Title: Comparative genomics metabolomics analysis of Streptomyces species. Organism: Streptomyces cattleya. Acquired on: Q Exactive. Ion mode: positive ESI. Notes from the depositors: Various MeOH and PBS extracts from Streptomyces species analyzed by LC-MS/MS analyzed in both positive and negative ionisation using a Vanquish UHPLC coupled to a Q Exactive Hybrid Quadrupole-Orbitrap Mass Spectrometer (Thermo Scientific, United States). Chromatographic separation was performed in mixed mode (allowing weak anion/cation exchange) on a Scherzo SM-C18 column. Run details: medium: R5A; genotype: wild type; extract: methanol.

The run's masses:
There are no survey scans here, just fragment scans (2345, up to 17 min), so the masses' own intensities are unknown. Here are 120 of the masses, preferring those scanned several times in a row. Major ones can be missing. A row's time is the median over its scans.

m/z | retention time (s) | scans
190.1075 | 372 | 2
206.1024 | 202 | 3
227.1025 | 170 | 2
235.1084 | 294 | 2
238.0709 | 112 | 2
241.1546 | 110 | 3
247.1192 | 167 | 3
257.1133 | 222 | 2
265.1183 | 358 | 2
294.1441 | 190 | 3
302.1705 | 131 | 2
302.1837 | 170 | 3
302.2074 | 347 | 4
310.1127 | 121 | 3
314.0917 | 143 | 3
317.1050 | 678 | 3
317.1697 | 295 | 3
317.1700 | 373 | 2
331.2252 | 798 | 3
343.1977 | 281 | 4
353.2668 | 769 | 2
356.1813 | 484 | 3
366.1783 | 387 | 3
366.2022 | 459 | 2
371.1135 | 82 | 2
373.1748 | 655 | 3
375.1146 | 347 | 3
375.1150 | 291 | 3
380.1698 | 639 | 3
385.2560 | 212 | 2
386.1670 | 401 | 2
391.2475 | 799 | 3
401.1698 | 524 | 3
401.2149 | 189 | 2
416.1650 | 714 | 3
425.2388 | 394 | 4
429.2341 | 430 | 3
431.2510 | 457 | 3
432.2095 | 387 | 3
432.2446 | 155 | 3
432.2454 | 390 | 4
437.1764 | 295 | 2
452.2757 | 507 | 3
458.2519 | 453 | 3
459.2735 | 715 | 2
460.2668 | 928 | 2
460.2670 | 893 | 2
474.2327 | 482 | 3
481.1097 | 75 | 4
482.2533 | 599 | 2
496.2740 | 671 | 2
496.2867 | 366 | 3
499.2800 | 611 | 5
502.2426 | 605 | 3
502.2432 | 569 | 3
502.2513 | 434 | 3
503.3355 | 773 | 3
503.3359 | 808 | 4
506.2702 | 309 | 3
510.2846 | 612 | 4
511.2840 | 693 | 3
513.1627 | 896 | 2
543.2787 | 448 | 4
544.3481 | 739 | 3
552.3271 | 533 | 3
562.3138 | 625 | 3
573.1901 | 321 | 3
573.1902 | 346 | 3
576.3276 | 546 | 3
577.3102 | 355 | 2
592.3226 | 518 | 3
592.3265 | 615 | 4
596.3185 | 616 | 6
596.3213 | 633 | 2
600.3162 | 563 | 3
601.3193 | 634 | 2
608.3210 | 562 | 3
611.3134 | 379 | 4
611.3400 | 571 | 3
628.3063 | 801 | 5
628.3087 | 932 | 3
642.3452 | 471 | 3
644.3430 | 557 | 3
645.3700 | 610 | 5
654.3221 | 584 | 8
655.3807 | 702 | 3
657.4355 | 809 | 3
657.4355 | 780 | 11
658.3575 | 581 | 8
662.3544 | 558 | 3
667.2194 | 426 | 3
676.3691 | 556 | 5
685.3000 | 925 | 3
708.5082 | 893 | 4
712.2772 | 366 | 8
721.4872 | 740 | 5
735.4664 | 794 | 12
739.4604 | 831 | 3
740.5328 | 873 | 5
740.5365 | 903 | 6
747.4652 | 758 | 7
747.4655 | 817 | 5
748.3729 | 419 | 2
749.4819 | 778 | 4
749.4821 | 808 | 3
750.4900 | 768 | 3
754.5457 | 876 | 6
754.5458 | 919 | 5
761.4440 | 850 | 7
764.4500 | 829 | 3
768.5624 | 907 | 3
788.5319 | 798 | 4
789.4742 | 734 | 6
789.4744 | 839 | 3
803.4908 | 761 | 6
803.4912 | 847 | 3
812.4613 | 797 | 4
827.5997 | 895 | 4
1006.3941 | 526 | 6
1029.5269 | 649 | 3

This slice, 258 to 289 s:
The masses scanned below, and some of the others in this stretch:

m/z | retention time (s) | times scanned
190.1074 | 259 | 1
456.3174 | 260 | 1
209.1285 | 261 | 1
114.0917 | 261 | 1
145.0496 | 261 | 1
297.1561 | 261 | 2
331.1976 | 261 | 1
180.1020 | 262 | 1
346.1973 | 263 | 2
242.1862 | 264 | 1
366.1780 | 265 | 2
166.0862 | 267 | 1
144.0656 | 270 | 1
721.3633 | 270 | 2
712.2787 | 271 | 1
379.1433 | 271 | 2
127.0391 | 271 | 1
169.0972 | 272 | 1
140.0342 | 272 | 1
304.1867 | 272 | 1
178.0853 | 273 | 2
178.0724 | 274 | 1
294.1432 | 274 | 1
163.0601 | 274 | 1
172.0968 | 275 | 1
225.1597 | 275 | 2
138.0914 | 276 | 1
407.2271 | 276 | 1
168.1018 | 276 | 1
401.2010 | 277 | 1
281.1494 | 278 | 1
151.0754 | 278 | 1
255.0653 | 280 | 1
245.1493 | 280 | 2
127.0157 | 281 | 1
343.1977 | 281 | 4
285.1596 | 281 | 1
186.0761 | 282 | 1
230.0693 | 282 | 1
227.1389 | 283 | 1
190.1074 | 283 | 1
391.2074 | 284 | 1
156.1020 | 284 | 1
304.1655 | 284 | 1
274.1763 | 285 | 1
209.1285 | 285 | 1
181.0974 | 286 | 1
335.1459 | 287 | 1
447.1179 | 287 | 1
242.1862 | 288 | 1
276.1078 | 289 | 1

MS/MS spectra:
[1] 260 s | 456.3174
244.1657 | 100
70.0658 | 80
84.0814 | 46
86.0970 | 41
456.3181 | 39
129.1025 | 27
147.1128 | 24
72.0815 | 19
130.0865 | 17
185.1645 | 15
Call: C22H42N5O5+; most likely C22H41N5O5 as [M+H]+. No structure assigned. Estimated probability 0.98.
Possible structures for C22H41N5O5 [M+H]+ (probability): CC(C)CC(N)C(=O)NC(C(=O)N1CCCC1C(=O)NC(CCCCN)C(=O)O)C(C)C (in silico) 4% | CCC(C)C(NC(=O)C(N)C(C)C)C(=O)N1CCCC1C(=O)NC(CCCCN)C(=O)O (in silico) 3% | CC(C)CC(NC(=O)C(N)C(C)C)C(=O)N1CCCC1C(=O)NC(CCCCN)C(=O)O (in silico) 3% | something else 90%
Annotated peaks: 70.0658 C4H8N+ | 72.0815 C4H10N+ | 84.0814 C5H10N+ | 86.0970 C5H12N+ | 129.1025 C6H13N2O+ | 130.0865 C6H12NO2+ | 147.1128 C6H15N2O2+ | 185.1645 C10H21N2O+ | 244.1657 C11H22N3O3+ | 456.3181 precursor

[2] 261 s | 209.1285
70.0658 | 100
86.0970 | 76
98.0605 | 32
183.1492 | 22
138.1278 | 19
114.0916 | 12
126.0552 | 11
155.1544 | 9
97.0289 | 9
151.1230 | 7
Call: Ion formula C11H17N2O2+; adduct and structure open. Estimated probability 0.99.
Annotated peaks: 70.0658 C4H8N+ | 86.0970 C5H12N+ | 97.0289 C5H5O2+ | 98.0605 C5H8NO+ | 114.0916 C6H12NO+ (loss of C5H5NO) | 126.0552 C6H8NO2+ (loss of C5H9N) | 138.1278 C9H16N+ (loss of C2HNO2) | 151.1230 C9H15N2+ (loss of C2H2O2)

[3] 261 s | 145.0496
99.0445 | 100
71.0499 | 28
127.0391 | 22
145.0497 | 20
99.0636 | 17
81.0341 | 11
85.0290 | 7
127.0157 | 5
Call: Ion formula C6H9O4+; adduct and structure open. Estimated probability 1.00.
Annotated peaks: 71.0499 C4H7O+ (loss of C2H2O3) | 81.0341 C5H5O+ (loss of CH2O2 + H2O) | 85.0290 C4H5O2+ (loss of C2H4O2) | 99.0445 C5H7O2+ (loss of CH2O2) | 127.0391 C6H7O3+ (loss of H2O) | 145.0497 precursor

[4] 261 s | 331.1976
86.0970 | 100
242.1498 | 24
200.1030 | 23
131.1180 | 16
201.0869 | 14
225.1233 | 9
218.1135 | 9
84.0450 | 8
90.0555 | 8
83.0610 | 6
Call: C14H27N4O5+; most likely C14H26N4O5 as [M+H]+. No structure assigned. Estimated probability 1.00.
Possible structures for C14H26N4O5 [M+H]+ (probability): Leu-Gln-Ala, CC(C)CC(N)C(=O)NC(CCC(N)=O)C(=O)NC(C)C(=O)O 17% | Ile-Gln-Ala, CCC(C)C(N)C(=O)NC(CCC(N)=O)C(=O)NC(C)C(=O)O 13% | something else 70%
Annotated peaks: 83.0610 C4H7N2+ | 84.0450 C4H6NO+ | 86.0970 C5H12N+ | 90.0555 C3H8NO2+ | 131.1180 C6H15N2O+ | 200.1030 C8H14N3O3+ | 201.0869 C8H13N2O4+ | 218.1135 C8H16N3O4+ | 225.1233 C11H17N2O3+ | 242.1498 C11H20N3O3+ (loss of C3H7NO2)

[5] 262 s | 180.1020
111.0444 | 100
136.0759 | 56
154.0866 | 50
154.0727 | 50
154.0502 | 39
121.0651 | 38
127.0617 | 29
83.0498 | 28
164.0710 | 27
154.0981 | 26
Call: Ion formula C10H14NO2+; adduct and structure open. Estimated probability 1.00.
Annotated peaks: 83.0498 C5H7O+ (loss of C5H7NO) | 111.0444 C6H7O2+ (loss of C4H7N) | 121.0651 C8H9O+ (loss of C2H5NO) | 136.0759 C8H10NO+ (loss of C2H4O) | 154.0866 C8H12NO2+ (loss of C2H2) | 164.0710 C9H10NO2+ (loss of CH4)

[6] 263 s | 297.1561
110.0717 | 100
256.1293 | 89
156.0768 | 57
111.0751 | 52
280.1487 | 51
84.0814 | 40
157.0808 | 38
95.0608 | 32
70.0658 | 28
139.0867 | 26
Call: Ion formula probably C13H21N4O4+. This scan alone may not settle the call. Estimated probability 0.85.
Annotated peaks: 70.0658 C4H8N+ | 84.0814 C5H10N+ | 95.0608 C5H7N2+ | 110.0717 C5H8N3+ | 139.0867 C7H11N2O+ | 156.0768 C6H10N3O2+ | 256.1293 C11H18N3O4+ (loss of C2H3N)

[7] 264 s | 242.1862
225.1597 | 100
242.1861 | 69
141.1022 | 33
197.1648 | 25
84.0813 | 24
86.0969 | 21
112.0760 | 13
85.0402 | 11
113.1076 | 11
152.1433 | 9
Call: C12H24N3O2+; most likely C12H23N3O2 as [M+H]+. No structure assigned. Estimated probability 0.74.
Possible structures for C12H23N3O2 [M+H]+ (probability): 3-(4-aminobutyl)-6-(2-methylpropyl)piperazine-2,5-dione, CC(C)CC1NC(=O)C(CCCCN)NC1=O 40% | 3-(4-aminobutyl)-6-[(2S)-butan-2-yl]piperazine-2,5-dione, CCC(C)C1NC(=O)C(CCCCN)NC1=O (in silico) 10% | something else 50%
Annotated peaks: 84.0813 C5H10N+ | 85.0402 C3H5N2O+ | 86.0969 C5H12N+ | 112.0760 C6H10NO+ | 113.1076 C6H13N2+ | 141.1022 C7H13N2O+ | 152.1433 C10H18N+ (loss of C2H6N2O2) | 197.1648 C11H21N2O+ (loss of CH3NO) | 225.1597 C12H21N2O2+ (loss of NH3) | 242.1861 precursor

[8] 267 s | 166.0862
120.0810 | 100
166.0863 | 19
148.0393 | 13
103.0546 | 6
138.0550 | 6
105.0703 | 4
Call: [M+H]+, C9H11NO2, NC(Cc1ccccc1)C(=O)O, Phenylalanine [level 2].
Annotated peaks: 103.0546 C8H7+ (loss of CH5NO2) | 120.0810 C8H10N+ (loss of CH2O2) | 166.0863 precursor

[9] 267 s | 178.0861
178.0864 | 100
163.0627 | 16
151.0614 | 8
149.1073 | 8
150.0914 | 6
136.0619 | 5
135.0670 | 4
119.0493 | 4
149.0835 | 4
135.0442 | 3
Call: Ion formula C10H12NO2+; adduct and structure open. Estimated probability 1.00.
Annotated peaks: 119.0493 C8H7O+ (loss of C2H5NO) | 135.0442 C8H7O2+ (loss of C2H5N) | 149.0835 C9H11NO+• | 150.0914 C9H12NO+ (loss of CO) | 163.0627 C9H9NO2+• | 178.0864 precursor

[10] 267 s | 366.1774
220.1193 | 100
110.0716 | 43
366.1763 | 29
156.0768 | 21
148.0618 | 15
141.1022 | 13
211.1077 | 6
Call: Ion formula probably C16H24N5O5+. This ion alone may not settle the call. Estimated probability 0.73.
Annotated peaks: 110.0716 C5H8N3+ | 141.1022 C7H13N2O+ | 148.0618 C6H6N5+ | 156.0768 C6H10N3O2+ | 211.1077 C10H15N2O3+ | 220.1193 C10H14N5O+ | 366.1763 precursor

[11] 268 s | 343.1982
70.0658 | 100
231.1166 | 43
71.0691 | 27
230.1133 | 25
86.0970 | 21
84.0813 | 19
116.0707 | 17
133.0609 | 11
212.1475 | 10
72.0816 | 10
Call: C15H27N4O5+; most likely C15H26N4O5 as [M+H]+. No structure assigned. Estimated probability 0.97.
Annotated peaks: 70.0658 C4H8N+ | 72.0816 C4H10N+ | 84.0813 C5H10N+ | 86.0970 C5H12N+ | 116.0707 C5H10NO2+ | 133.0609 C4H9N2O3+ | 230.1133 C9H16N3O4+

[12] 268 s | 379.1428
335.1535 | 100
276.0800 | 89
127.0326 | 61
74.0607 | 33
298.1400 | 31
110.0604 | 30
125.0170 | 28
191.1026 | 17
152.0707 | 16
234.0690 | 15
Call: Mass differences fit CO2 to 335.1535. Fragments with one fitting formula: 152.0707 C8H10NO2+, 110.0604 C6H8NO+. No formula scored well. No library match.

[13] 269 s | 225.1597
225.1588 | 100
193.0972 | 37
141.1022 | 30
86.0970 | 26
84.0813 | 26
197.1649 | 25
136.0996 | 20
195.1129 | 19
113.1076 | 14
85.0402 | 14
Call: C12H21N2O2+; most likely C12H20N2O2 as [M+H]+. No structure assigned. Estimated probability 0.76.
Annotated peaks: 84.0813 C5H10N+ | 85.0402 C3H5N2O+ | 86.0970 C5H12N+ | 113.1076 C6H13N2+ | 136.0996 C8H12N2+• | 141.1022 C7H13N2O+ (loss of C5H8O) | 195.1129 C10H15N2O2+ (loss of C2H6) | 197.1649 C11H21N2O+ (loss of CO) | 225.1588 precursor

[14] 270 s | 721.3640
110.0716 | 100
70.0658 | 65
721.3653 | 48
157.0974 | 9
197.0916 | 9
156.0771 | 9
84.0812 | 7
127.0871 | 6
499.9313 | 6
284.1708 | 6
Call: Fragments with one fitting formula: 157.0974 C7H13N2O2+, 156.0771 C6H10N3O2+, 127.0871 C6H11N2O+, 110.0716 C5H8N3+, 84.0812 C5H10N+. Commonly read as 110.0716 (histidine immonium), though other structures fit. No formula scored well. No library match.

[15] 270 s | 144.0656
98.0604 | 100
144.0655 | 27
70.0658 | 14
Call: Ion formula C6H10NO3+; adduct and structure open. Estimated probability 1.00. Class: Carboxylic acids and derivatives.
Annotated peaks: 70.0658 C4H8N+ (loss of C2H2O3) | 98.0604 C5H8NO+ (loss of CH2O2) | 144.0655 precursor

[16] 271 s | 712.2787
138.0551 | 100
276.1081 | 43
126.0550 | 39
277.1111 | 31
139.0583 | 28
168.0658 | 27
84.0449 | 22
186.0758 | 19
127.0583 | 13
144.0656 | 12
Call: Fragments with one fitting formula: 168.0658 C8H10NO3+, 144.0656 C6H10NO3+, 138.0551 C7H8NO2+, 126.0550 C6H8NO2+, 84.0449 C4H6NO+. Commonly read as 84.0449 (glutamate or glutamine fragment), though other structures fit. No formula scored well. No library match.

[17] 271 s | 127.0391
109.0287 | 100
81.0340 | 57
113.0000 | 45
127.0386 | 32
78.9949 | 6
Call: Ion formula C6H7O3+; adduct and structure open. Estimated probability 1.00.
Annotated peaks: 81.0340 C5H5O+ (loss of CH2O2) | 109.0287 C6H5O2+ (loss of H2O) | 127.0386 precursor

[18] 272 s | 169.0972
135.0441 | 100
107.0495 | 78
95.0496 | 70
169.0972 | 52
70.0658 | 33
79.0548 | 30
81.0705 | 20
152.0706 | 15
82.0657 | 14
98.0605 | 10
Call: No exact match. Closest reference: 4-(Aminomethyl)benzoic acid, NCc1ccc(C(=O)O)cc1 ([M+H]+ 152.0706), shifted by +17.0265 (+H3N). That gives C8H13N2O2+. Treat the relationship as a lead only.
Annotated peaks: 70.0658 C4H8N+ (loss of C4H5NO2) | 79.0548 C6H7+ (loss of C2H6N2O2) | 82.0657 C5H8N+ (loss of C3H5NO2) | 95.0496 C6H7O+ (loss of C2H6N2O) | 98.0605 C5H8NO+ (loss of C3H5NO) | 107.0495 C7H7O+ (loss of CH6N2O) | 152.0706 C8H10NO2+ (loss of NH3) | 169.0972 precursor

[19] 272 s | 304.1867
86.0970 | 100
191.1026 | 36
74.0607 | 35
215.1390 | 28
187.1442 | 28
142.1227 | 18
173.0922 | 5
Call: C13H26N3O5+; most likely C13H25N3O5 as [M+H]+. No structure assigned. Estimated probability 0.97.
Possible structures for C13H25N3O5 [M+H]+ (probability): Ile-Thr-Ala, CCC(C)C(N)C(=O)NC(C(=O)NC(C)C(=O)O)C(C)O 45% | Leu-Thr-Ala, CC(C)CC(N)C(=O)NC(C(=O)NC(C)C(=O)O)C(C)O 6% | something else 49%
Annotated peaks: 74.0607 C3H8NO+ | 86.0970 C5H12N+ | 142.1227 C8H16NO+ | 173.0922 C7H13N2O3+ | 187.1442 C9H19N2O2+ | 191.1026 C7H15N2O4+ | 215.1390 C10H19N2O3+ (loss of C3H7NO2)

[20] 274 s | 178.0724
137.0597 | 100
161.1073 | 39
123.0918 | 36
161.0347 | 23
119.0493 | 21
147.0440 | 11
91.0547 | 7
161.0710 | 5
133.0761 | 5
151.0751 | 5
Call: Ion formula C7H8N5O+; adduct and structure open. This scan alone may not settle the call.

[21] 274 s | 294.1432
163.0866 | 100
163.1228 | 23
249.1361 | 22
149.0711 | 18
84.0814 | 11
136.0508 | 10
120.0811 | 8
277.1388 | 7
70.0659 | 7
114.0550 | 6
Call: Fragments with one fitting formula: 163.1228 C10H15N2+, 163.0866 C9H11N2O+, 120.0811 C8H10N+, 114.0550 C5H8NO2+, 84.0814 C5H10N+. No formula scored well. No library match.

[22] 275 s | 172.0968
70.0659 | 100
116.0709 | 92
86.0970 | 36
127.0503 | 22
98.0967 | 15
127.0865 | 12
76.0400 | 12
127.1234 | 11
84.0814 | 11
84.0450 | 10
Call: C8H14NO3+; most likely C8H13NO3 as [M+H]+. No structure assigned. Estimated probability 0.99. Class: Carboxylic acids and derivatives.
Annotated peaks: 70.0659 C4H8N+ | 76.0400 C2H6NO2+ (loss of C6H8O) | 84.0450 C4H6NO+ (loss of C4H8O2) | 84.0814 C5H10N+ (loss of C3H4O3) | 86.0970 C5H12N+ (loss of C3H2O3) | 98.0967 C6H12N+ (loss of C2H2O3) | 116.0709 C5H10NO2+ (loss of C3H4O)

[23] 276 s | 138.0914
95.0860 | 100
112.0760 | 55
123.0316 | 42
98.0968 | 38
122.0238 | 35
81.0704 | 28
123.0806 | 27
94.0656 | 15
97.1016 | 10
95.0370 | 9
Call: Ion formula C8H12NO+; adduct and structure open. Estimated probability 0.96.
Annotated peaks: 81.0704 C6H9+ (loss of C2H3NO) | 94.0656 C6H8N+ (loss of C2H4O) | 95.0860 C7H11+ (loss of HNCO) | 112.0760 C6H10NO+ (loss of C2H2)

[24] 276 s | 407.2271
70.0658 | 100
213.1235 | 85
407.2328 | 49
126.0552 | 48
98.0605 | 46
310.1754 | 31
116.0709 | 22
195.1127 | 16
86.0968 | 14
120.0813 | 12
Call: C20H31N4O5+; most likely C20H30N4O5 as [M+H]+. No structure assigned. Estimated probability 0.98.
Possible structures for C20H30N4O5 [M+H]+ (probability): O=C(O)C1CCCN1C(=O)C1CCCN1C(=O)C1CCCN1C(=O)C1CCCN1 (in silico) 22% | O=C(OC(=O)C1CCCN1C(=O)C1CCCN1)C1CCCN1C(=O)C1CCCN1 3% | something else 75%
Annotated peaks: 70.0658 C4H8N+ | 86.0968 C5H12N+ | 98.0605 C5H8NO+ | 116.0709 C5H10NO2+ | 120.0813 C8H10N+ | 126.0552 C6H8NO2+ | 195.1127 C10H15N2O2+ | 213.1235 C10H17N2O3+ | 407.2328 precursor

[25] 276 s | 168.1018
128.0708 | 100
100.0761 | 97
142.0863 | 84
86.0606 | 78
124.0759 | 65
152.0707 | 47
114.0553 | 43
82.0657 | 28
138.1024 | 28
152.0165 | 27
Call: Ion formula C9H14NO2+; adduct and structure open. Estimated probability 0.99.
Annotated peaks: 82.0657 C5H8N+ (loss of C4H6O2) | 86.0606 C4H8NO+ (loss of C5H6O) | 100.0761 C5H10NO+ (loss of C4H4O) | 114.0553 C5H8NO2+ (loss of C4H6) | 124.0759 C7H10NO+ (loss of C2H4O) | 128.0708 C6H10NO2+ (loss of C3H4) | 142.0863 C7H12NO2+ (loss of C2H2) | 152.0707 C8H10NO2+ (loss of CH4)

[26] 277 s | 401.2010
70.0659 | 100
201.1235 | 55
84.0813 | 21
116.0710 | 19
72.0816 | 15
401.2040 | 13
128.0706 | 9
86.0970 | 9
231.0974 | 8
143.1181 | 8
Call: Fragments with one fitting formula: 143.1181 C7H15N2O+, 128.0706 C6H10NO2+, 116.0710 C5H10NO2+, 86.0970 C5H12N+, 84.0813 C5H10N+. Commonly read as 84.0813 (lysine or pipecolate immonium), though other structures fit. No formula scored well. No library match.

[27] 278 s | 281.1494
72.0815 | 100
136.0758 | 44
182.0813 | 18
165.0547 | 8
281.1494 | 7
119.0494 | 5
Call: [M+H]+ of Val-Tyr (C14H20N2O4); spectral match. NC(C(=O)NC(Cc1ccc(O)cc1)C(=O)O)C(C)C.
Annotated peaks: 72.0815 C4H10N+ valine immonium | 119.0494 C8H7O+ | 136.0758 C8H10NO+ tyrosine immonium | 165.0547 C9H9O3+ (piece *C(Cc1ccc(O)cc1)C(=O)O) | 182.0813 C9H12NO3+ (piece *NC(Cc1ccc(O)cc1)C(=O)O) | 281.1494 precursor

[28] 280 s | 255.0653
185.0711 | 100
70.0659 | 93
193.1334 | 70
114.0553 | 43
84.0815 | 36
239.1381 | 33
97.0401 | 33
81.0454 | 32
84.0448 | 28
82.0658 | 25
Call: Fragments with one fitting formula: 114.0553 C5H8NO2+, 97.0401 C4H5N2O+, 84.0448 C4H6NO+. Commonly read as 84.0448 (glutamate or glutamine fragment), though other structures fit. No formula scored well. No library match.

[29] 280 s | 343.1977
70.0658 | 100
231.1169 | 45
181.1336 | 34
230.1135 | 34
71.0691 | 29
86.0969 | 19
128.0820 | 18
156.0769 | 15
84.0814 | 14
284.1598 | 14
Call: C15H27N4O5+; most likely C15H26N4O5 as [M+H]+. No structure assigned. Estimated probability 0.95.
Annotated peaks: 70.0658 C4H8N+ | 84.0814 C5H10N+ | 86.0969 C5H12N+ | 128.0820 C5H10N3O+ | 156.0769 C6H10N3O2+ | 181.1336 C10H17N2O+ | 230.1135 C9H16N3O4+

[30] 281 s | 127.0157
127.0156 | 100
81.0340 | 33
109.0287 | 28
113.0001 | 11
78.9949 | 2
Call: Ion formula C2H8O4P+; adduct and structure open.

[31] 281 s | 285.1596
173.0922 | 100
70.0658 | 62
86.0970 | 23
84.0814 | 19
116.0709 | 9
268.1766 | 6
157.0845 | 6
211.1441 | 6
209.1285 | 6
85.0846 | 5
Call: Ion formula probably C17H21N2O2+. Estimated probability 0.60.
Annotated peaks: 70.0658 C4H8N+ | 84.0814 C5H10N+ | 86.0970 C5H12N+ | 116.0709 C5H10NO2+ | 209.1285 C11H17N2O2+ (loss of C6H4)

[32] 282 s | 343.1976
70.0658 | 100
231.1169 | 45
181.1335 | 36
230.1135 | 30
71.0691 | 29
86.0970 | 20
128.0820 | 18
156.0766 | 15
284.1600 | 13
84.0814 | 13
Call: C15H27N4O5+; most likely C15H26N4O5 as [M+H]+. No structure assigned. Estimated probability 0.95.
Annotated peaks: 70.0658 C4H8N+ | 84.0814 C5H10N+ | 86.0970 C5H12N+ | 128.0820 C5H10N3O+ | 156.0766 C6H10N3O2+ | 181.1335 C10H17N2O+ | 230.1135 C9H16N3O4+ | 284.1600 C13H22N3O4+ (loss of C2H5NO)

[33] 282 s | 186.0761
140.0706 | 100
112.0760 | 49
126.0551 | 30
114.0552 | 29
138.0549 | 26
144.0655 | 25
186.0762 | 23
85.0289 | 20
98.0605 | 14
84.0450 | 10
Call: Ion formula C8H12NO4+; adduct and structure open. Estimated probability 1.00.
Annotated peaks: 84.0450 C4H6NO+ | 85.0289 C4H5O2+ | 98.0605 C5H8NO+ (loss of C3H4O3) | 112.0760 C6H10NO+ (loss of C2H2O3) | 114.0552 C5H8NO2+ (loss of C3H4O2) | 126.0551 C6H8NO2+ (loss of C2H4O2) | 138.0549 C7H8NO2+ (loss of CH4O2) | 140.0706 C7H10NO2+ (loss of CH2O2) | 144.0655 C6H10NO3+ (loss of C2H2O) | 186.0762 precursor

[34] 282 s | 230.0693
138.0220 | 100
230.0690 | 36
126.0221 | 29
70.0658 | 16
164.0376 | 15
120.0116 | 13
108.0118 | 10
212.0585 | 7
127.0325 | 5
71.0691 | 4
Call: [M+H]+ of TES (C6H15NO6S); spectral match. N(CCS(=O)(=O)O)C(CO)(CO)CO.
Annotated peaks: 108.0118 C2H6NO2S+ | 120.0116 C3H6NO2S+ | 126.0221 C2H8NO3S+ | 138.0220 C3H8NO3S+ (loss of C3H8O3) | 164.0376 C5H10NO3S+ | 212.0585 C6H14NO5S+ (loss of H2O) | 230.0690 precursor

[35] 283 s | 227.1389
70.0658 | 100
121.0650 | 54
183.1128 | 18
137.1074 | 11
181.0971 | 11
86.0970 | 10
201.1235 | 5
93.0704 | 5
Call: C11H19N2O3+; most likely C11H18N2O3 as [M+H]+. No structure assigned. Estimated probability 0.91.
Annotated peaks: 70.0658 C4H8N+ | 86.0970 C5H12N+ | 93.0704 C7H9+ | 121.0650 C8H9O+ | 137.1074 C8H13N2+ (loss of C3H6O3) | 181.0971 C9H13N2O2+ (loss of C2H6O) | 183.1128 C9H15N2O2+ (loss of C2H4O) | 201.1235 C9H17N2O3+ (loss of C2H2)

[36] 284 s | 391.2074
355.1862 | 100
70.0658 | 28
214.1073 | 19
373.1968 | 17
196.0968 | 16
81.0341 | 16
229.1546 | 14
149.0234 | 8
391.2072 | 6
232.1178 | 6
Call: C17H31N2O8+; most likely C17H30N2O8 as [M+H]+. No structure assigned. Estimated probability 0.98.
Possible structures for C17H30N2O8 [M+H]+ (probability): CC(C)CC(NC(=O)C1CCCN1CC(=O)C(O)C(O)C(O)CO)C(=O)O (in silico) 6% | CCC(C)C(NC(=O)C1CCCN1CC(=O)C(O)C(O)C(O)CO)C(=O)O (in silico) 5% | something else 89%
Annotated peaks: 70.0658 C4H8N+ | 81.0341 C5H5O+ | 149.0234 C8H5O3+ | 196.0968 C10H14NO3+ | 214.1073 C10H16NO4+ | 229.1546 C11H21N2O3+ | 232.1178 C10H18NO5+ | 355.1862 C17H27N2O6+ (loss of 2 H2O) | 373.1968 C17H29N2O7+ (loss of H2O) | 391.2072 precursor

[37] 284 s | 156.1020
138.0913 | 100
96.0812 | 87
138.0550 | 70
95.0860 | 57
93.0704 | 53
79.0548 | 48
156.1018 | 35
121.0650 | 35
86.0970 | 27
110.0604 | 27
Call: C8H14NO2+; most likely C8H13NO2 as [M+H]+. No structure assigned. Estimated probability 0.82.
Annotated peaks: 79.0548 C6H7+ (loss of C2H7NO2) | 86.0970 C5H12N+ (loss of C3H2O2) | 93.0704 C7H9+ (loss of CH5NO2) | 95.0860 C7H11+ (loss of CH3NO2) | 96.0812 C6H10N+ (loss of C2H4O2) | 110.0604 C6H8NO+ (loss of C2H6O) | 121.0650 C8H9O+ (loss of H2O + NH3) | 138.0913 C8H12NO+ (loss of H2O) | 156.1018 precursor

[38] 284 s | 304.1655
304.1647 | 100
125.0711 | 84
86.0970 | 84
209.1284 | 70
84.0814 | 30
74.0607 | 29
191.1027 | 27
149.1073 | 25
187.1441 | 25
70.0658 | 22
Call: Ion formula probably C16H22N3O3+. Estimated probability 0.65.
Annotated peaks: 70.0658 C4H8N+ | 74.0607 C3H8NO+ | 84.0814 C5H10N+ | 86.0970 C5H12N+ | 125.0711 C6H9N2O+ | 149.1073 C9H13N2+ | 209.1284 C11H17N2O2+ (loss of C5H5NO) | 304.1647 precursor

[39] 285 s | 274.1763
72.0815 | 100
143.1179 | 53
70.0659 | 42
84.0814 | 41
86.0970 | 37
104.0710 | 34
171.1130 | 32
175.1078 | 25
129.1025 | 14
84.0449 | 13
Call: Ion formula probably C12H24N3O4+. Estimated probability 0.61.
Annotated peaks: 70.0659 C4H8N+ | 72.0815 C4H10N+ | 84.0449 C4H6NO+ | 84.0814 C5H10N+ | 86.0970 C5H12N+ | 104.0710 C4H10NO2+ | 129.1025 C6H13N2O+ | 143.1179 C7H15N2O+ | 171.1130 C8H15N2O2+ | 175.1078 C7H15N2O3+ (loss of C5H9NO)

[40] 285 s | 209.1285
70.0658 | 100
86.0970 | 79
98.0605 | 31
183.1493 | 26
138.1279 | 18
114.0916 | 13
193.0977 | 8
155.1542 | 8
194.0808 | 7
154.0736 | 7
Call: Ion formula C11H17N2O2+; adduct and structure open. Estimated probability 0.99.
Annotated peaks: 70.0658 C4H8N+ | 86.0970 C5H12N+ | 98.0605 C5H8NO+ | 114.0916 C6H12NO+ (loss of C5H5NO) | 138.1279 C9H16N+ (loss of C2HNO2) | 193.0977 C10H13N2O2+ (loss of CH4)

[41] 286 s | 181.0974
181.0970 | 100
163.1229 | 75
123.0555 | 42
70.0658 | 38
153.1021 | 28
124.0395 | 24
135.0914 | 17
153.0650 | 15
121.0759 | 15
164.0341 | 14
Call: Ion formula probably C9H13N2O2+. Estimated probability 0.84.
Annotated peaks: 70.0658 C4H8N+ | 121.0759 C7H9N2+ (loss of C2H4O2) | 123.0555 C6H7N2O+ (loss of C3H6O) | 124.0395 C6H6NO2+ (loss of C3H7N) | 135.0914 C8H11N2+ (loss of CH2O2) | 153.1021 C8H13N2O+ (loss of CO) | 181.0970 precursor

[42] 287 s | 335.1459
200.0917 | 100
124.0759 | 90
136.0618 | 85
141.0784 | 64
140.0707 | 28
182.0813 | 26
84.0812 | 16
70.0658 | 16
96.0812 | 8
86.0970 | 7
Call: Fragments with one fitting formula: 140.0707 C7H10NO2+, 136.0618 C5H6N5+, 124.0759 C7H10NO+, 96.0812 C6H10N+, 86.0970 C5H12N+, 84.0812 C5H10N+. Commonly read as 136.0618 (protonated adenine), 84.0812 (lysine or pipecolate immonium), though other structures fit. Formula candidates: C14H19N6O4+ 0.24. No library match.

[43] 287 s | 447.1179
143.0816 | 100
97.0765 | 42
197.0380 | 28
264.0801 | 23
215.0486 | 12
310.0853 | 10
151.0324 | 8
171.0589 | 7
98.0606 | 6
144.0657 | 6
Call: [M+H]+ of C16H22N4O9S; best candidate, uncertain: Cephamycin C, COC1(NC(=O)CCCC(N)C(=O)O)C(=O)N2C(C(=O)O)=C(COC(N)=O)CSC21. Estimated probability 0.69.
Possible structures for C16H22N4O9S [M+H]+ (probability): Cephamycin C, COC1(NC(=O)CCCC(N)C(=O)O)C(=O)N2C(C(=O)O)=C(COC(N)=O)CSC21 69% | something else 31%
Annotated peaks: 97.0765 C5H9N2+ | 98.0606 C5H8NO+ | 143.0816 C6H11N2O2+ | 144.0657 C6H10NO3+ | 151.0324 C7H7N2S+ | 171.0589 C7H11N2OS+ | 264.0801 C12H14N3O2S+ | 310.0853 C13H16N3O4S+

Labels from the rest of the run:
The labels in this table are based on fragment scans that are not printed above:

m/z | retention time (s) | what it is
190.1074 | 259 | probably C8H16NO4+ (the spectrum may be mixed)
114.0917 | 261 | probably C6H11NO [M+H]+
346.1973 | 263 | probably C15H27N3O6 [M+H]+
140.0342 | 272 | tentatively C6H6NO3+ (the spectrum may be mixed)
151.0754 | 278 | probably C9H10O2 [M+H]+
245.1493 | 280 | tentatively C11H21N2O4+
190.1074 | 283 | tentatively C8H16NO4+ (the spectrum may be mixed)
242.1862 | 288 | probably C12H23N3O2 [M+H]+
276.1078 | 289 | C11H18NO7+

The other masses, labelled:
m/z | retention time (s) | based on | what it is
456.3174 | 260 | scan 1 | probably C22H41N5O5 [M+H]+
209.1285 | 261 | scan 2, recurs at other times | C11H17N2O2+ (perhaps background, or a peak's tail)
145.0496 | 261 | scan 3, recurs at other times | C6H9O4+ (perhaps background, or a peak's tail)
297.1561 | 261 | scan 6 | tentatively C13H21N4O4+
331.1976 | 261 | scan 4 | probably C14H26N4O5 [M+H]+
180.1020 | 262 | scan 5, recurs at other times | C10H14NO2+ (perhaps background, or a peak's tail)
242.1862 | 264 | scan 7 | probably C12H23N3O2 [M+H]+
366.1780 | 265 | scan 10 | tentatively C16H24N5O5+
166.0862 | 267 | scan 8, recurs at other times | putatively Phenylalanine, C9H11NO2 [M+H]+ (perhaps background, or a peak's tail)
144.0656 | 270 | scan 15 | C6H10NO3+
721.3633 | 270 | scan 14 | unlabelled
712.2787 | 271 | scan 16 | unlabelled
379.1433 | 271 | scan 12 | unlabelled
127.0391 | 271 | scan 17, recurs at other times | C6H7O3+ (perhaps background, or a peak's tail)
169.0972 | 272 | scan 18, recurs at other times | C8H13N2O2+ (perhaps background, or a peak's tail)
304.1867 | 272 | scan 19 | probably C13H25N3O5 [M+H]+
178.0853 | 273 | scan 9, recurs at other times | C10H12NO2+ (perhaps background, or a peak's tail)
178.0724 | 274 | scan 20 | probably C7H8N5O+
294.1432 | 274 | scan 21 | unlabelled
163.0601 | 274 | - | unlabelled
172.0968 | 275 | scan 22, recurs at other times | probably C8H13NO3 [M+H]+ (perhaps background, or a peak's tail)
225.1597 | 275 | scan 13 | probably C12H20N2O2 [M+H]+
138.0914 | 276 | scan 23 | C8H12NO+
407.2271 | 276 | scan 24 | probably C20H30N4O5 [M+H]+
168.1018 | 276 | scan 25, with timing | probably [M+NH4]+ of the molecule that gives 151.0754 (C9H10O2)
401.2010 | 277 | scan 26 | unlabelled
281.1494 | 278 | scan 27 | putatively Val-Tyr, C14H20N2O4 [M+H]+
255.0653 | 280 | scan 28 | unlabelled
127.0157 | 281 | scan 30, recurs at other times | probably C2H8O4P+ (perhaps background, or a peak's tail)
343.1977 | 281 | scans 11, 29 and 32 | probably C15H26N4O5 [M+H]+
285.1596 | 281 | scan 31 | tentatively C17H21N2O2+
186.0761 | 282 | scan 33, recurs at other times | C8H12NO4+ (perhaps background, or a peak's tail)
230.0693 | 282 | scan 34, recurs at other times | putatively TES, C6H15NO6S [M+H]+, usually a lab contaminant (perhaps background, or a peak's tail)
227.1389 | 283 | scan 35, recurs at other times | probably C11H18N2O3 [M+H]+ (perhaps background, or a peak's tail)
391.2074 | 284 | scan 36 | probably C17H30N2O8 [M+H]+
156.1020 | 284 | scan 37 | probably C8H13NO2 [M+H]+
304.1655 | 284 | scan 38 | tentatively C16H22N3O3+
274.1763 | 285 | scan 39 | tentatively C12H24N3O4+
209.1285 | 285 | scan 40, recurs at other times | C11H17N2O2+ (perhaps background, or a peak's tail)
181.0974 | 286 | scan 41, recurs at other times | tentatively C9H13N2O2+ (perhaps background, or a peak's tail)
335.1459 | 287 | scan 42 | unlabelled
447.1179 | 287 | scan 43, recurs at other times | tentatively Cephamycin C, C16H22N4O9S [M+H]+ (perhaps background, or a peak's tail)

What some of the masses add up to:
- At 278 s, 2 masses probably come from one molecule, C9H10O2: 151.0754 [M+H]+ and 168.1018 [M+NH4]+.